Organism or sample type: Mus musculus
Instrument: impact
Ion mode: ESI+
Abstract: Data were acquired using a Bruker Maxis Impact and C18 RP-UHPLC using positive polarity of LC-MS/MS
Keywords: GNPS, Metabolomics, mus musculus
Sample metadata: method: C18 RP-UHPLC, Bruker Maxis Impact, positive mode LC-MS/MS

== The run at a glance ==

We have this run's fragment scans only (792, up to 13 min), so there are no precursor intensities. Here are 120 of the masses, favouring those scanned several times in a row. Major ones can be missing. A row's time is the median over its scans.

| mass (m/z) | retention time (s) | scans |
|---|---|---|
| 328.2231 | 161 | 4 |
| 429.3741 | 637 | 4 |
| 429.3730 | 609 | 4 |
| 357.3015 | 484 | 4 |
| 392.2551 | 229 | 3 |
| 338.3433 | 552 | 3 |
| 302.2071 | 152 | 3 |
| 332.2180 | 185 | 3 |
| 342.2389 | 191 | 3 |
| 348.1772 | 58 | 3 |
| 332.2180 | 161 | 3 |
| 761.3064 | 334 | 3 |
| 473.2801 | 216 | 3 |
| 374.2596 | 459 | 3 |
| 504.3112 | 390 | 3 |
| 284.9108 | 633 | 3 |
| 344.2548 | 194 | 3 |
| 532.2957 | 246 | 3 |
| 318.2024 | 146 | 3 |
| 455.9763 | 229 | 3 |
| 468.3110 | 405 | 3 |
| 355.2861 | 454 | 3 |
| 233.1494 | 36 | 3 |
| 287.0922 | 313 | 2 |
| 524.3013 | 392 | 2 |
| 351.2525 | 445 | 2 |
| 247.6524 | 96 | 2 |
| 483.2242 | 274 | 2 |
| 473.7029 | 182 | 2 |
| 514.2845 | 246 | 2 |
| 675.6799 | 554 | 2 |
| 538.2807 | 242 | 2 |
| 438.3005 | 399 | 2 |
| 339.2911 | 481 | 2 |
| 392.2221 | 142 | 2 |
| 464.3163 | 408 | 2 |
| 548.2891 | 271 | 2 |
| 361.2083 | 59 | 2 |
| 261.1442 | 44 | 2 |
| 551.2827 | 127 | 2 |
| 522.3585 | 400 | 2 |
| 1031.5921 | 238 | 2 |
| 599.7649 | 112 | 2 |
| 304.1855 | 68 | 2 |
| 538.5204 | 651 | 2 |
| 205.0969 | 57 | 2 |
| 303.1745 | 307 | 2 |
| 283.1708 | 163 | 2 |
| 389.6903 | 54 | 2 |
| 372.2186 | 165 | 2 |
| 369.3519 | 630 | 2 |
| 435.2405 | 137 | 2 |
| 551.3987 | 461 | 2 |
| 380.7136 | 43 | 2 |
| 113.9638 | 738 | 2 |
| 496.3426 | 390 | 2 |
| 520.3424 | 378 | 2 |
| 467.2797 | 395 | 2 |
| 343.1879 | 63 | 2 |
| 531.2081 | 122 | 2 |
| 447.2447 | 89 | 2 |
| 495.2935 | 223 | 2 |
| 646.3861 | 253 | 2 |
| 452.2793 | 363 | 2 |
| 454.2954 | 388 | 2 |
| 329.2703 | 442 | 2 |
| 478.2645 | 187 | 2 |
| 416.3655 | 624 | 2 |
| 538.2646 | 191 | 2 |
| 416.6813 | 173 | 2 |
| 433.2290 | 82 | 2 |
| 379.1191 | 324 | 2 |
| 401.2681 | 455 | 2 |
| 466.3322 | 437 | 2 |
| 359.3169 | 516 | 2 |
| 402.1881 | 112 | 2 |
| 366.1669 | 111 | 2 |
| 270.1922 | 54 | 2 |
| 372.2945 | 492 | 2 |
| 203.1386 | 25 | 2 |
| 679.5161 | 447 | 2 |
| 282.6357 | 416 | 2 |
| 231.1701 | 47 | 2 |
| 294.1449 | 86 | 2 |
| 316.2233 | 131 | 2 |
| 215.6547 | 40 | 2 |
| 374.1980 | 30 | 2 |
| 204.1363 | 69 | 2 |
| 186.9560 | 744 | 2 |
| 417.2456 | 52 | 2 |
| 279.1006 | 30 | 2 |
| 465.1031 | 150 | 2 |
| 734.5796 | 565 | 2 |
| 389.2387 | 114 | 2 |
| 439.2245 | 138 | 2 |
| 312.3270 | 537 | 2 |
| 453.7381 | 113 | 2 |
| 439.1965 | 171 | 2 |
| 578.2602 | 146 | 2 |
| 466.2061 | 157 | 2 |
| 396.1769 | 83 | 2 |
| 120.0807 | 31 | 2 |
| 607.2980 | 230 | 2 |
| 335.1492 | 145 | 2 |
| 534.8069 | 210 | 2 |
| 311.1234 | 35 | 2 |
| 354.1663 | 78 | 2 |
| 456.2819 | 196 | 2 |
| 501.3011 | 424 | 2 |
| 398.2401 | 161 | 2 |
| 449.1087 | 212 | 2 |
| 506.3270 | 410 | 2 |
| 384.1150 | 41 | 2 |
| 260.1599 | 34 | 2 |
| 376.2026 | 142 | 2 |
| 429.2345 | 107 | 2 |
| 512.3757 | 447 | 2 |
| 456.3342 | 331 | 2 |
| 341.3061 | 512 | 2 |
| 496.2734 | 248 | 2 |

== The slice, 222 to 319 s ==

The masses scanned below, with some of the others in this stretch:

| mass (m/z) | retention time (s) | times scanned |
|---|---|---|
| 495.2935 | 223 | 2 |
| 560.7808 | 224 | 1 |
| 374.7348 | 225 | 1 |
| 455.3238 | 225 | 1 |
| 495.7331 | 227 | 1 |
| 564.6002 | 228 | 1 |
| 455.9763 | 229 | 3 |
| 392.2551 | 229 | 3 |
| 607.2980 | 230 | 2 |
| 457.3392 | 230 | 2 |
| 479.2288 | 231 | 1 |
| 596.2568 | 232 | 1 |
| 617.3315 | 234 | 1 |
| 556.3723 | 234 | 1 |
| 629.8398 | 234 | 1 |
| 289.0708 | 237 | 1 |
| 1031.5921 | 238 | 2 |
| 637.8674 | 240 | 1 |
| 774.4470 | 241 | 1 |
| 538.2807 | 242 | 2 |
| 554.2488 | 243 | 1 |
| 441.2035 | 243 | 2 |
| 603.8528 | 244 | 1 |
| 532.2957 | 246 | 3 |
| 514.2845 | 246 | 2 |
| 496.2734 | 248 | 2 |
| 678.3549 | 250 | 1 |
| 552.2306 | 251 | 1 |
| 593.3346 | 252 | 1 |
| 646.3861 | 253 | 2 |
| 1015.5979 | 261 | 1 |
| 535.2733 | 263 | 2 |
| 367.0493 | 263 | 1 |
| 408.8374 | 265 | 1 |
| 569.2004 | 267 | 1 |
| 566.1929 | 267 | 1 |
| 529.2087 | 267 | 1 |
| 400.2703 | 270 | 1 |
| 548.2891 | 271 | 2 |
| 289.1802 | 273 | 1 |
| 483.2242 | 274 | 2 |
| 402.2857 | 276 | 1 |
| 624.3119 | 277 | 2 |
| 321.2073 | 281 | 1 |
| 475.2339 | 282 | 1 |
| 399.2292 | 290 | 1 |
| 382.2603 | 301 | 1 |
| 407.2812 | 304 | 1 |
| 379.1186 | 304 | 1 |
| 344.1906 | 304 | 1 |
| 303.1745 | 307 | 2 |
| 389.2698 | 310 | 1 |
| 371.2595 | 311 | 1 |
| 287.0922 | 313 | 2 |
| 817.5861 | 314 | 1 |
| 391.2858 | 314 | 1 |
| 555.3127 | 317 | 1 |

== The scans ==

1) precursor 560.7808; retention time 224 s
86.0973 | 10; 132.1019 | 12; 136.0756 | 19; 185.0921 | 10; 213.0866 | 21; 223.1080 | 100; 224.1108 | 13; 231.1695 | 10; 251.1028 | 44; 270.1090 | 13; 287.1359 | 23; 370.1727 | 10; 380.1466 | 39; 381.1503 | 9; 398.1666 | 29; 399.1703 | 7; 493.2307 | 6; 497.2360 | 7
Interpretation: Fragments with one fitting formula: 86.0973 C5H12N+.

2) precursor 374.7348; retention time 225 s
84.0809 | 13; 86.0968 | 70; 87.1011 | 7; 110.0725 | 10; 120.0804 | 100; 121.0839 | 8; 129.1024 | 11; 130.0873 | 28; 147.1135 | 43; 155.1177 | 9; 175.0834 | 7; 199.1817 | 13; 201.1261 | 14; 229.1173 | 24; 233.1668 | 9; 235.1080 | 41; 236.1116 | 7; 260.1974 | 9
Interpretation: Fragments with one fitting formula: 86.0968 C5H12N+, 84.0809 C5H10N+.

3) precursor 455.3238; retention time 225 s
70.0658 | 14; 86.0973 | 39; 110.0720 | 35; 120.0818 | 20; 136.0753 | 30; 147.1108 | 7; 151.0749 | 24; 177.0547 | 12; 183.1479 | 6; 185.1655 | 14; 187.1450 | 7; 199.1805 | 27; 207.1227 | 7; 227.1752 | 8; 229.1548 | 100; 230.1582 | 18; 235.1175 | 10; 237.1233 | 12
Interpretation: Likely formula C23H42N4O5 ([M+H]+, ion C23H43N4O5+). A better scan would help confirm this.
Peak assignments: 237.1233 = C12H17N2O3+; 229.1548 = C11H21N2O3+; 227.1752 = C12H23N2O2+; 199.1805 = C11H23N2O+; 187.1450 = C9H19N2O2+; 185.1655 = C10H21N2O+; 183.1479 = C10H19N2O+; 177.0547 = C10H9O3+; 151.0749 = C9H11O2+; 136.0753 = C8H10NO+; 110.0720 = C5H8N3+; 86.0973 = C5H12N+; 70.0658 = C4H8N+

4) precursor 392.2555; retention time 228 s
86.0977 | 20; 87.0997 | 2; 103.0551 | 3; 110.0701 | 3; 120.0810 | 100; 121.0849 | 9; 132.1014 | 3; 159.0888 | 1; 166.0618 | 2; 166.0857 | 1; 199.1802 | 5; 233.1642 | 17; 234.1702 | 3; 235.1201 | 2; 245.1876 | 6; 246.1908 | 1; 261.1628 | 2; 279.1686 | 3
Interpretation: [M+H]+ of C21H33N3O4; a weak lead is Phe-Leu-Ile, CCC(C)C(NC(=O)C(CC(C)C)NC(=O)C(N)Cc1ccccc1)C(=O)O or something close to it. Likely class: Polypeptides.
Peak assignments: 245.1876 = C12H25N2O3+; 233.1642 = C14H21N2O+; 199.1802 = C11H23N2O+; 86.0977 = C5H12N+

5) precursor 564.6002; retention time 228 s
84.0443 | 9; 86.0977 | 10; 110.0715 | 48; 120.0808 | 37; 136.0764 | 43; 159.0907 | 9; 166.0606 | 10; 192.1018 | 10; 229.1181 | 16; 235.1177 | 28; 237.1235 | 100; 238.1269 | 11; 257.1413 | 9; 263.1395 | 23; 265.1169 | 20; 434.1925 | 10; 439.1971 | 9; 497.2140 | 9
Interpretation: Fragments with one fitting formula: 86.0977 C5H12N+.

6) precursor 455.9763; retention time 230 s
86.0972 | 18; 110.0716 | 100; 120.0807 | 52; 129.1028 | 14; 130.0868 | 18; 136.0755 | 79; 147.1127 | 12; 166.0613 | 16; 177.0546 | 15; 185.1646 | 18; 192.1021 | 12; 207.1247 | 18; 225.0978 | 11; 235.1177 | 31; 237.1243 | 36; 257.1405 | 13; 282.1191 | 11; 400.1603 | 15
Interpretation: Fragments with one fitting formula: 86.0972 C5H12N+.

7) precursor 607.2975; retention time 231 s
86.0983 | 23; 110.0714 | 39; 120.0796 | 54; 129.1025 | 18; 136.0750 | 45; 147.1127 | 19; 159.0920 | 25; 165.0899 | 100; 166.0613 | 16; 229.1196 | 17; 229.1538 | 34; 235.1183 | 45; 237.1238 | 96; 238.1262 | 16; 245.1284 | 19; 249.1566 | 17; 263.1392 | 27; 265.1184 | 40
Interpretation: Fragments with one fitting formula: 86.0983 C5H12N+.

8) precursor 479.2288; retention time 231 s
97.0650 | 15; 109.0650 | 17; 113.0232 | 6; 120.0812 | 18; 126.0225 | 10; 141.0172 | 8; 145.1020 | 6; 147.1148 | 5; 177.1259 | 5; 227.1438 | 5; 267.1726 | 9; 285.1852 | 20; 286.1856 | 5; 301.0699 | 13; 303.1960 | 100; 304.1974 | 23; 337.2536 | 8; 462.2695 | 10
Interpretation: Losses from the precursor: C6H8O6 to 303.1960. Fragments with one fitting formula: 145.1020 C11H13+.

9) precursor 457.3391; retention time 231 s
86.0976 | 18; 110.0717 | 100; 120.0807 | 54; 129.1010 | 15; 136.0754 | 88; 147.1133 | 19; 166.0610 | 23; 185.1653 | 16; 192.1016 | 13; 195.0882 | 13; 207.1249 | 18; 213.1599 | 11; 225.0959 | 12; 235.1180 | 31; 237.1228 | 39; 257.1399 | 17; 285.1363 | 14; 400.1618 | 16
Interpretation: Likely formula C23H44N4O5 ([M+H]+, ion C23H45N4O5+). A better scan would help confirm this.
Peak assignments: 257.1399 = C13H21O5+; 237.1228 = C12H17N2O3+; 235.1180 = C11H15N4O2+; 213.1599 = C11H21N2O2+; 195.0882 = C8H11N4O2+; 192.1016 = C11H14NO2+; 185.1653 = C10H21N2O+; 166.0610 = C7H8N3O2+; 147.1133 = C6H15N2O2+; 136.0754 = C8H10NO+; 129.1010 = C6H13N2O+; 110.0717 = C5H8N3+; 86.0976 = C5H12N+

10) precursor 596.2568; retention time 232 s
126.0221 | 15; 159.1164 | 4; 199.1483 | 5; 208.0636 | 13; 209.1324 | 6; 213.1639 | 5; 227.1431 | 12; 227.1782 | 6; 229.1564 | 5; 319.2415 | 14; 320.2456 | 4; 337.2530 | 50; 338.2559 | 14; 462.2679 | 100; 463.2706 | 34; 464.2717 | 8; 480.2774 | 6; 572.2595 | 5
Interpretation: [M+H]+ of C26H45NO10S2; a weak lead is 3-Sulfocholyltaurine, CC(CCC(=O)NCCS(=O)(=O)O)C1CCC2C3C(O)CC4CC(OS(=O)(=O)O)CCC4(C)C3CC(O)C12C or something close to it. Likely class: Steroids and steroid derivatives.
Peak assignments: 337.2530 = C24H33O+; 319.2415 = C24H31+; 227.1782 = C17H23+; 227.1431 = C16H19O+; 213.1639 = C16H21+; 209.1324 = C16H17+; 208.0636 = C7H14NO4S+; 199.1483 = C15H19+; 126.0221 = C2H8NO3S+
Chance of each structure for C26H45NO10S2 [M+H]+: 3-Sulfocholyltaurine, CC(CCC(=O)NCCS(=O)(=O)O)C1CCC2C3C(O)CC4CC(OS(=O)(=O)O)CCC4(C)C3CC(O)C12C 40%; CC(CCC(=O)NCCS(=O)(=O)O)C1CCC2C3C(OS(=O)(=O)O)CC4CC(O)CCC4(C)C3CC(O)C12C 13%; CC(CCC(=O)NCCS(=O)(=O)O)C1CCC2C3C(OS(=O)(=O)O)C(O)C4CC(O)CCC4(C)C3CCC12C 6%; not listed 41%

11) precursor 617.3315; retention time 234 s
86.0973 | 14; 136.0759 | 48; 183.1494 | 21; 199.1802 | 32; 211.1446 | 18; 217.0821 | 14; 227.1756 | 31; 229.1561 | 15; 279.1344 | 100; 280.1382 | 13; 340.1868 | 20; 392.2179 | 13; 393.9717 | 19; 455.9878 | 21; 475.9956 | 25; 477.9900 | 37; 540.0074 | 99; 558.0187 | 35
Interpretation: Fragments with one fitting formula: 86.0973 C5H12N+.

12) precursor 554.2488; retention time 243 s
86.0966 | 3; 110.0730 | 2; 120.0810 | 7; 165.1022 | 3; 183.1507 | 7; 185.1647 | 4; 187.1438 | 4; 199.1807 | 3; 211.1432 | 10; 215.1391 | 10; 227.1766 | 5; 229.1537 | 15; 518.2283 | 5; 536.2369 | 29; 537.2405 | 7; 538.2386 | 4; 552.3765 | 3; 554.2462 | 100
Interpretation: Losses from the precursor: H2O to 536.2369, 2 H2O to 518.2283. Fragments with one fitting formula: 86.0966 C5H12N+.

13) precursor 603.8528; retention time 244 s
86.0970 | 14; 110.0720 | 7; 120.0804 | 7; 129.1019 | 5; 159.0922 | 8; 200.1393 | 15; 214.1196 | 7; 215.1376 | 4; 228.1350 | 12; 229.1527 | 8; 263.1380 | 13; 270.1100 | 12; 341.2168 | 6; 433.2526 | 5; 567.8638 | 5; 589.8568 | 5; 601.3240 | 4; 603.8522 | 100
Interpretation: Fragments with one fitting formula: 86.0970 C5H12N+.

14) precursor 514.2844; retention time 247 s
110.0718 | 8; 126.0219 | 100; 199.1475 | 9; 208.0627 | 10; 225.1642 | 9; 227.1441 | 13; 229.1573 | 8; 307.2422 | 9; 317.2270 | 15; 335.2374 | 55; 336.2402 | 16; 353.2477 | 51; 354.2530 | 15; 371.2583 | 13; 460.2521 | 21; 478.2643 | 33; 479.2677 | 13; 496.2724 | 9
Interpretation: Tentatively 7-oxo-taurodeoxycholate, CC(CCC(=O)NCCS(=O)(=O)O)C1CCC2C3C(=O)CC4CC(O)CCC4(C)C3CC(O)C12C (C26H43NO7S, [M+H]+). Likely class: Steroids and steroid derivatives.
Peak assignments: 496.2724 = C26H42NO6S+; 478.2643 = C26H40NO5S+; 460.2521 = C26H38NO4S+; 371.2583 = C24H35O3+; 353.2477 = C24H33O2+; 335.2374 = C24H31O+; 317.2270 = C24H29+; 307.2422 = C23H31+; 229.1573 = C16H21O+; 227.1441 = C16H19O+; 225.1642 = C17H21+; 199.1475 = C15H19+; 126.0219 = C2H8NO3S+
Chance of each structure for C26H43NO7S [M+H]+: 7-oxo-taurodeoxycholate, CC(CCC(=O)NCCS(=O)(=O)O)C1CCC2C3C(=O)CC4CC(O)CCC4(C)C3CC(O)C12C 51%; not listed 49%

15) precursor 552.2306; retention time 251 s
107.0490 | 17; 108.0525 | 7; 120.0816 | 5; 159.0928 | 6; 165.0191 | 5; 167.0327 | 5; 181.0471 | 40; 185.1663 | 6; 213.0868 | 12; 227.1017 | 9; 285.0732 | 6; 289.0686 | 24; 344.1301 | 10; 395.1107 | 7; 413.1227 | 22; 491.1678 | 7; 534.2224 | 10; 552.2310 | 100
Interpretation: Losses from the precursor: H2O to 534.2224.

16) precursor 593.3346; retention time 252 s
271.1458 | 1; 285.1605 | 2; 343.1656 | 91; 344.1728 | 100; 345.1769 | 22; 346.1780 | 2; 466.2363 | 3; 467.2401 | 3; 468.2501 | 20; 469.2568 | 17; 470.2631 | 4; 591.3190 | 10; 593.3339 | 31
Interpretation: Likely formula C33H44N4O6 ([M+H]+, ion C33H45N4O6+). Likely class: Tetrapyrroles and derivatives.
Peak assignments: 593.3339 = precursor; 469.2568 = C28H37O6+
Chance of each structure for C33H44N4O6 [M+H]+: CCC1=C(C)C(=O)NC1CC1=NC(=Cc2[nH]c(CC3NC(=O)C(CC)C3C)c(C)c2CCC(=O)O)C(CCC(=O)O)=C1C (in silico) 12%; CCC=C(C)C(Cc1[nH]c(C=C2N=C(CC3NC(=O)C(C)=C3CC)C(C)=C2CCC(=O)O)c(CCC(=O)O)c1C)NC=O 4%; not listed 84%

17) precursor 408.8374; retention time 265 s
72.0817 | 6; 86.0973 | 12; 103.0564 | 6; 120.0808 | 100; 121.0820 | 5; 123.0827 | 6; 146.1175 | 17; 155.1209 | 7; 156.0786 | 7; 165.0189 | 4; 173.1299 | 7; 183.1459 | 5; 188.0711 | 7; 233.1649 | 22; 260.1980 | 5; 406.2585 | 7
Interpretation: Fragments with one fitting formula: 86.0973 C5H12N+, 72.0817 C4H10N+.

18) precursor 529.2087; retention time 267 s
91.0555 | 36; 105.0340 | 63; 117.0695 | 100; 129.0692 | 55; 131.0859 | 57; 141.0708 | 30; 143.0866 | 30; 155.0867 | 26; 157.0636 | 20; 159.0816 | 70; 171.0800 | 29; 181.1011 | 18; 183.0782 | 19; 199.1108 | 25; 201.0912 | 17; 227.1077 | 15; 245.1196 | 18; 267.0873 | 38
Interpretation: Fragments with one fitting formula: 155.0867 C12H11+, 143.0866 C11H11+, 141.0708 C11H9+, 131.0859 C10H11+.

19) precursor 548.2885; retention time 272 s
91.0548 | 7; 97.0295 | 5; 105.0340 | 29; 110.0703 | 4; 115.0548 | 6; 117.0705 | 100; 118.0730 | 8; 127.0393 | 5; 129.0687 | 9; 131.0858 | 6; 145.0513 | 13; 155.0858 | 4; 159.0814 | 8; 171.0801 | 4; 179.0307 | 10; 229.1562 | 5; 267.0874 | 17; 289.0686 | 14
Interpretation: Fragments with one fitting formula: 117.0705 C9H9+, 115.0548 C9H7+, 91.0548 C7H7+.

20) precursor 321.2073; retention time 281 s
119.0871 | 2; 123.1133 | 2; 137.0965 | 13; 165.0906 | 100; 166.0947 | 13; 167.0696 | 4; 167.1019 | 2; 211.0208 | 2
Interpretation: Tentatively 5'-Carboxy-alpha-chromanol, Cc1c(C)c2c(c(C)c1O)CCC(C)(CCCC(C)C(=O)O)O2 (C19H28O4, [M+H]+).
Peak assignments: 167.0696 = C9H11O3+; 165.0906 = C10H13O2+; 137.0965 = C9H13O+
Chance of each structure for C19H28O4 [M+H]+: 5'-Carboxy-alpha-chromanol, Cc1c(C)c2c(c(C)c1O)CCC(C)(CCCC(C)C(=O)O)O2 62%; Cc1c(C)c2c(c(C)c1O)CCC(C)(CCC(=O)OC(C)C)O2 5%; not listed 33%

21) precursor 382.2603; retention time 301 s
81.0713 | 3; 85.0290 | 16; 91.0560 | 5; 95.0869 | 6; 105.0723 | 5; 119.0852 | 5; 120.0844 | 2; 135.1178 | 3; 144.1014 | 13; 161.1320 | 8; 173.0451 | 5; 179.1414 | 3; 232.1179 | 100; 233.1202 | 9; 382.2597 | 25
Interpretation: Likely formula C21H35NO5 ([M+H]+, ion C21H36NO5+).
Peak assignments: 382.2597 = precursor; 232.1179 = C10H18NO5+; 173.0451 = C7H9O5+; 161.1320 = C12H17+; 144.1014 = C7H14NO2+; 119.0852 = C9H11+; 95.0869 = C7H11+; 91.0560 = C7H7+; 85.0290 = C4H5O2+

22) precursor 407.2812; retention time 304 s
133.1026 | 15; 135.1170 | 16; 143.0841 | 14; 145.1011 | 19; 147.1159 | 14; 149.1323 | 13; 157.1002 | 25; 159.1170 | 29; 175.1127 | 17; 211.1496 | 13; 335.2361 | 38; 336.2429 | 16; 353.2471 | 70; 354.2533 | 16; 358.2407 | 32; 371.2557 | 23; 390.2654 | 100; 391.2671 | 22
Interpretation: Likely formula C24H38O5 ([M+H]+, ion C24H39O5+). Likely class: Steroids and steroid derivatives.
Peak assignments: 371.2557 = C24H35O3+; 353.2471 = C24H33O2+; 335.2361 = C24H31O+; 211.1496 = C16H19+; 175.1127 = C12H15O+; 159.1170 = C12H15+; 157.1002 = C12H13+; 149.1323 = C11H17+; 147.1159 = C11H15+; 145.1011 = C11H13+; 135.1170 = C10H15+; 133.1026 = C10H13+

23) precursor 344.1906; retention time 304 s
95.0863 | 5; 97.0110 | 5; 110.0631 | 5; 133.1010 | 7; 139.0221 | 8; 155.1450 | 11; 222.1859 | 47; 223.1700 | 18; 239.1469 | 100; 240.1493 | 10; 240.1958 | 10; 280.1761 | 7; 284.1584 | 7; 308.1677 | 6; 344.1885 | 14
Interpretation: Tentative composition C17H30NO4S+.
Peak assignments: 344.1885 = precursor; 308.1677 = C17H26NO2S+; 280.1761 = C16H26NOS+; 240.1958 = C14H26NO2+; 239.1469 = C14H23OS+; 223.1700 = C14H23O2+; 222.1859 = C14H24NO+; 155.1450 = C10H19O+; 139.0221 = C7H7OS+; 133.1010 = C10H13+; 97.0110 = C5H5S+; 95.0863 = C7H11+

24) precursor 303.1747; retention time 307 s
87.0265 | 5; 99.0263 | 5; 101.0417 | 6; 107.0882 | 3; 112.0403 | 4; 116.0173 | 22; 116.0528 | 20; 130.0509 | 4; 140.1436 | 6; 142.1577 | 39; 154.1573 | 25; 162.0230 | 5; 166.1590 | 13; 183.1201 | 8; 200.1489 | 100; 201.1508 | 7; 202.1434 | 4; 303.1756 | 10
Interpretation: Likely 2-[(2-octyl-1,3-thiazolidine-4-carbonyl)amino]acetic acid, CCCCCCCCC1NC(C(=O)NCC(=O)O)CS1 or a close isomer (C14H26N2O3S, [M+H]+). Likely class: Carboxylic acids and derivatives.
Peak assignments: 303.1756 = precursor; 202.1434 = C10H20NO3+; 200.1489 = C11H22NS+; 183.1201 = C11H19S+; 166.1590 = C11H20N+; 162.0230 = C5H8NO3S+; 140.1436 = C9H18N+; 130.0509 = C5H8NO3+; 116.0528 = C5H10NS+; 116.0173 = C4H6NOS+; 112.0403 = C5H6NO2+; 101.0417 = C5H9S+; 99.0263 = C5H7S+; 87.0265 = C4H7S+

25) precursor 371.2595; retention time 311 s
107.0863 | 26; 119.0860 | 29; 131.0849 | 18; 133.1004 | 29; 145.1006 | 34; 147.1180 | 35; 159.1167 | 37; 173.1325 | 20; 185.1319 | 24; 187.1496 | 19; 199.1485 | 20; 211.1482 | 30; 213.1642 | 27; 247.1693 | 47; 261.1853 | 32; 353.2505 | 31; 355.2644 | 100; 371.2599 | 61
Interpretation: The ion is C24H35O3+. Likely class: Steroids and steroid derivatives.
Peak assignments: 371.2599 = precursor; 353.2505 = C24H33O2+; 261.1853 = C17H25O2+; 247.1693 = C16H23O2+; 213.1642 = C16H21+; 211.1482 = C16H19+; 199.1485 = C15H19+; 187.1496 = C14H19+; 185.1319 = C14H17+; 173.1325 = C13H17+; 159.1167 = C12H15+; 147.1180 = C11H15+; 145.1006 = C11H13+; 133.1004 = C10H13+; 131.0849 = C10H11+; 119.0860 = C9H11+; 107.0863 = C8H11+

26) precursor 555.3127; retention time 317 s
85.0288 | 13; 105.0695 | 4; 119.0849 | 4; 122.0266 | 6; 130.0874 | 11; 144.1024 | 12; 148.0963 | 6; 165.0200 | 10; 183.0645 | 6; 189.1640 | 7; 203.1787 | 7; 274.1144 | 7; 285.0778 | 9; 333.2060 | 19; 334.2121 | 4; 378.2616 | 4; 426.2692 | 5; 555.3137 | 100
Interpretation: Losses from the precursor: C5H7NO3 to 426.2692. Fragments with one fitting formula: 148.0963 C6H14NO3+, 85.0288 C4H5O2+.

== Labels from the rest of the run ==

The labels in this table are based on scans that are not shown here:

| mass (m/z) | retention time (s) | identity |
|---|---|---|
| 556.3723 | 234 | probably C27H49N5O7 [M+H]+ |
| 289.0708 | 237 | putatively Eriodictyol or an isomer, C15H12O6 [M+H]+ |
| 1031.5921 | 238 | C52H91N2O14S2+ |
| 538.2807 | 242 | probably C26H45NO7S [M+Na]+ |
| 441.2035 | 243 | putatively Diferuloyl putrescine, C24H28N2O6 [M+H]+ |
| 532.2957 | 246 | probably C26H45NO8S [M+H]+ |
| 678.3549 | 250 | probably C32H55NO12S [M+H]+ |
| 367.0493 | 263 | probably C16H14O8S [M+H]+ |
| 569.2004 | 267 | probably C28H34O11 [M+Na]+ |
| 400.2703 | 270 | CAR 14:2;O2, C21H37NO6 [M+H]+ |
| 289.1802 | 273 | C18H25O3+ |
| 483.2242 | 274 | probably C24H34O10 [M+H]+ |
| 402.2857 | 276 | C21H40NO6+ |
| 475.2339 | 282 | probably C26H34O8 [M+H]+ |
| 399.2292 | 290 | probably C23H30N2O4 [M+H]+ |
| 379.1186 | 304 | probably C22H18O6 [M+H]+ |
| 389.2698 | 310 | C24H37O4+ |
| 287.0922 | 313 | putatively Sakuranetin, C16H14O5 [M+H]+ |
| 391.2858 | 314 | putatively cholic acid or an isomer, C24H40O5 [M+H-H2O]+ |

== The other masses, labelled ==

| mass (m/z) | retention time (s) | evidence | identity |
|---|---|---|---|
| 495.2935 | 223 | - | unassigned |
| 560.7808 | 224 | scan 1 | unassigned |
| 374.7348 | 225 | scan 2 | unassigned |
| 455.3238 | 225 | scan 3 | probably C23H42N4O5 [M+H]+ |
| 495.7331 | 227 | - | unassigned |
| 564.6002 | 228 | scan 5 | unassigned |
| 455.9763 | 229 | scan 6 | unassigned |
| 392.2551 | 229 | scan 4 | tentatively Phe-Leu-Ile or an isomer, C21H33N3O4 [M+H]+ |
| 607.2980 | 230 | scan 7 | unassigned |
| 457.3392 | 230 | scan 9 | probably C23H44N4O5 [M+H]+ |
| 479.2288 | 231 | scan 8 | unassigned |
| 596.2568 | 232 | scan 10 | tentatively 3-Sulfocholyltaurine or an isomer, C26H45NO10S2 [M+H]+ |
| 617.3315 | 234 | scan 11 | unassigned |
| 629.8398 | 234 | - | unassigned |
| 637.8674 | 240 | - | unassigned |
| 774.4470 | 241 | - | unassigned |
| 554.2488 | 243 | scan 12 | unassigned |
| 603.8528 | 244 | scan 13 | unassigned |
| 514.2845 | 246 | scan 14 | tentatively 7-oxo-taurodeoxycholate, C26H43NO7S [M+H]+ |
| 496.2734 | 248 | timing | probably [M+H-H2O]+ of the molecule that gives 514.2845 (tentatively 7-oxo-taurodeoxycholate) |
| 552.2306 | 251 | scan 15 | unassigned |
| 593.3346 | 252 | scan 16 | probably C33H44N4O6 [M+H]+ |
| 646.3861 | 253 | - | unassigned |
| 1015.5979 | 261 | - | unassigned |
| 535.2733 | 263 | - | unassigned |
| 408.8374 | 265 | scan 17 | unassigned |
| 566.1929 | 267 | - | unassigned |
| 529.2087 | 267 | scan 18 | unassigned |
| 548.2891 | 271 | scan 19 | unassigned |
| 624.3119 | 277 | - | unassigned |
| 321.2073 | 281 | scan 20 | tentatively 5'-Carboxy-alpha-chromanol, C19H28O4 [M+H]+ |
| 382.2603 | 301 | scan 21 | probably C21H35NO5 [M+H]+ |
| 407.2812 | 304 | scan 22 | probably C24H38O5 [M+H]+ |
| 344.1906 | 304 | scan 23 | tentatively C17H30NO4S+ |
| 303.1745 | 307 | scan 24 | likely 2-[(2-octyl-1,3-thiazolidine-4-carbonyl)amino]acetic acid or an isomer, C14H26N2O3S [M+H]+ |
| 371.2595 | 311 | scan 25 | C24H35O3+ |
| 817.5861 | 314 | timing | probably [2M+H]+ of the molecule that gives 391.2858 (putatively cholic acid or an isomer) |
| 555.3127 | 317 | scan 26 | unassigned |

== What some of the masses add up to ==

- At 246 s, 2 masses probably come from one molecule, tentatively 7-oxo-taurodeoxycholate (C26H43NO7S): 514.2845 [M+H]+ and 496.2734 [M+H-H2O]+.
- At 314 s, 2 masses probably come from one molecule, putatively cholic acid or an isomer (C24H40O5): 391.2858 [M+H-H2O]+ and 817.5861 [2M+H]+.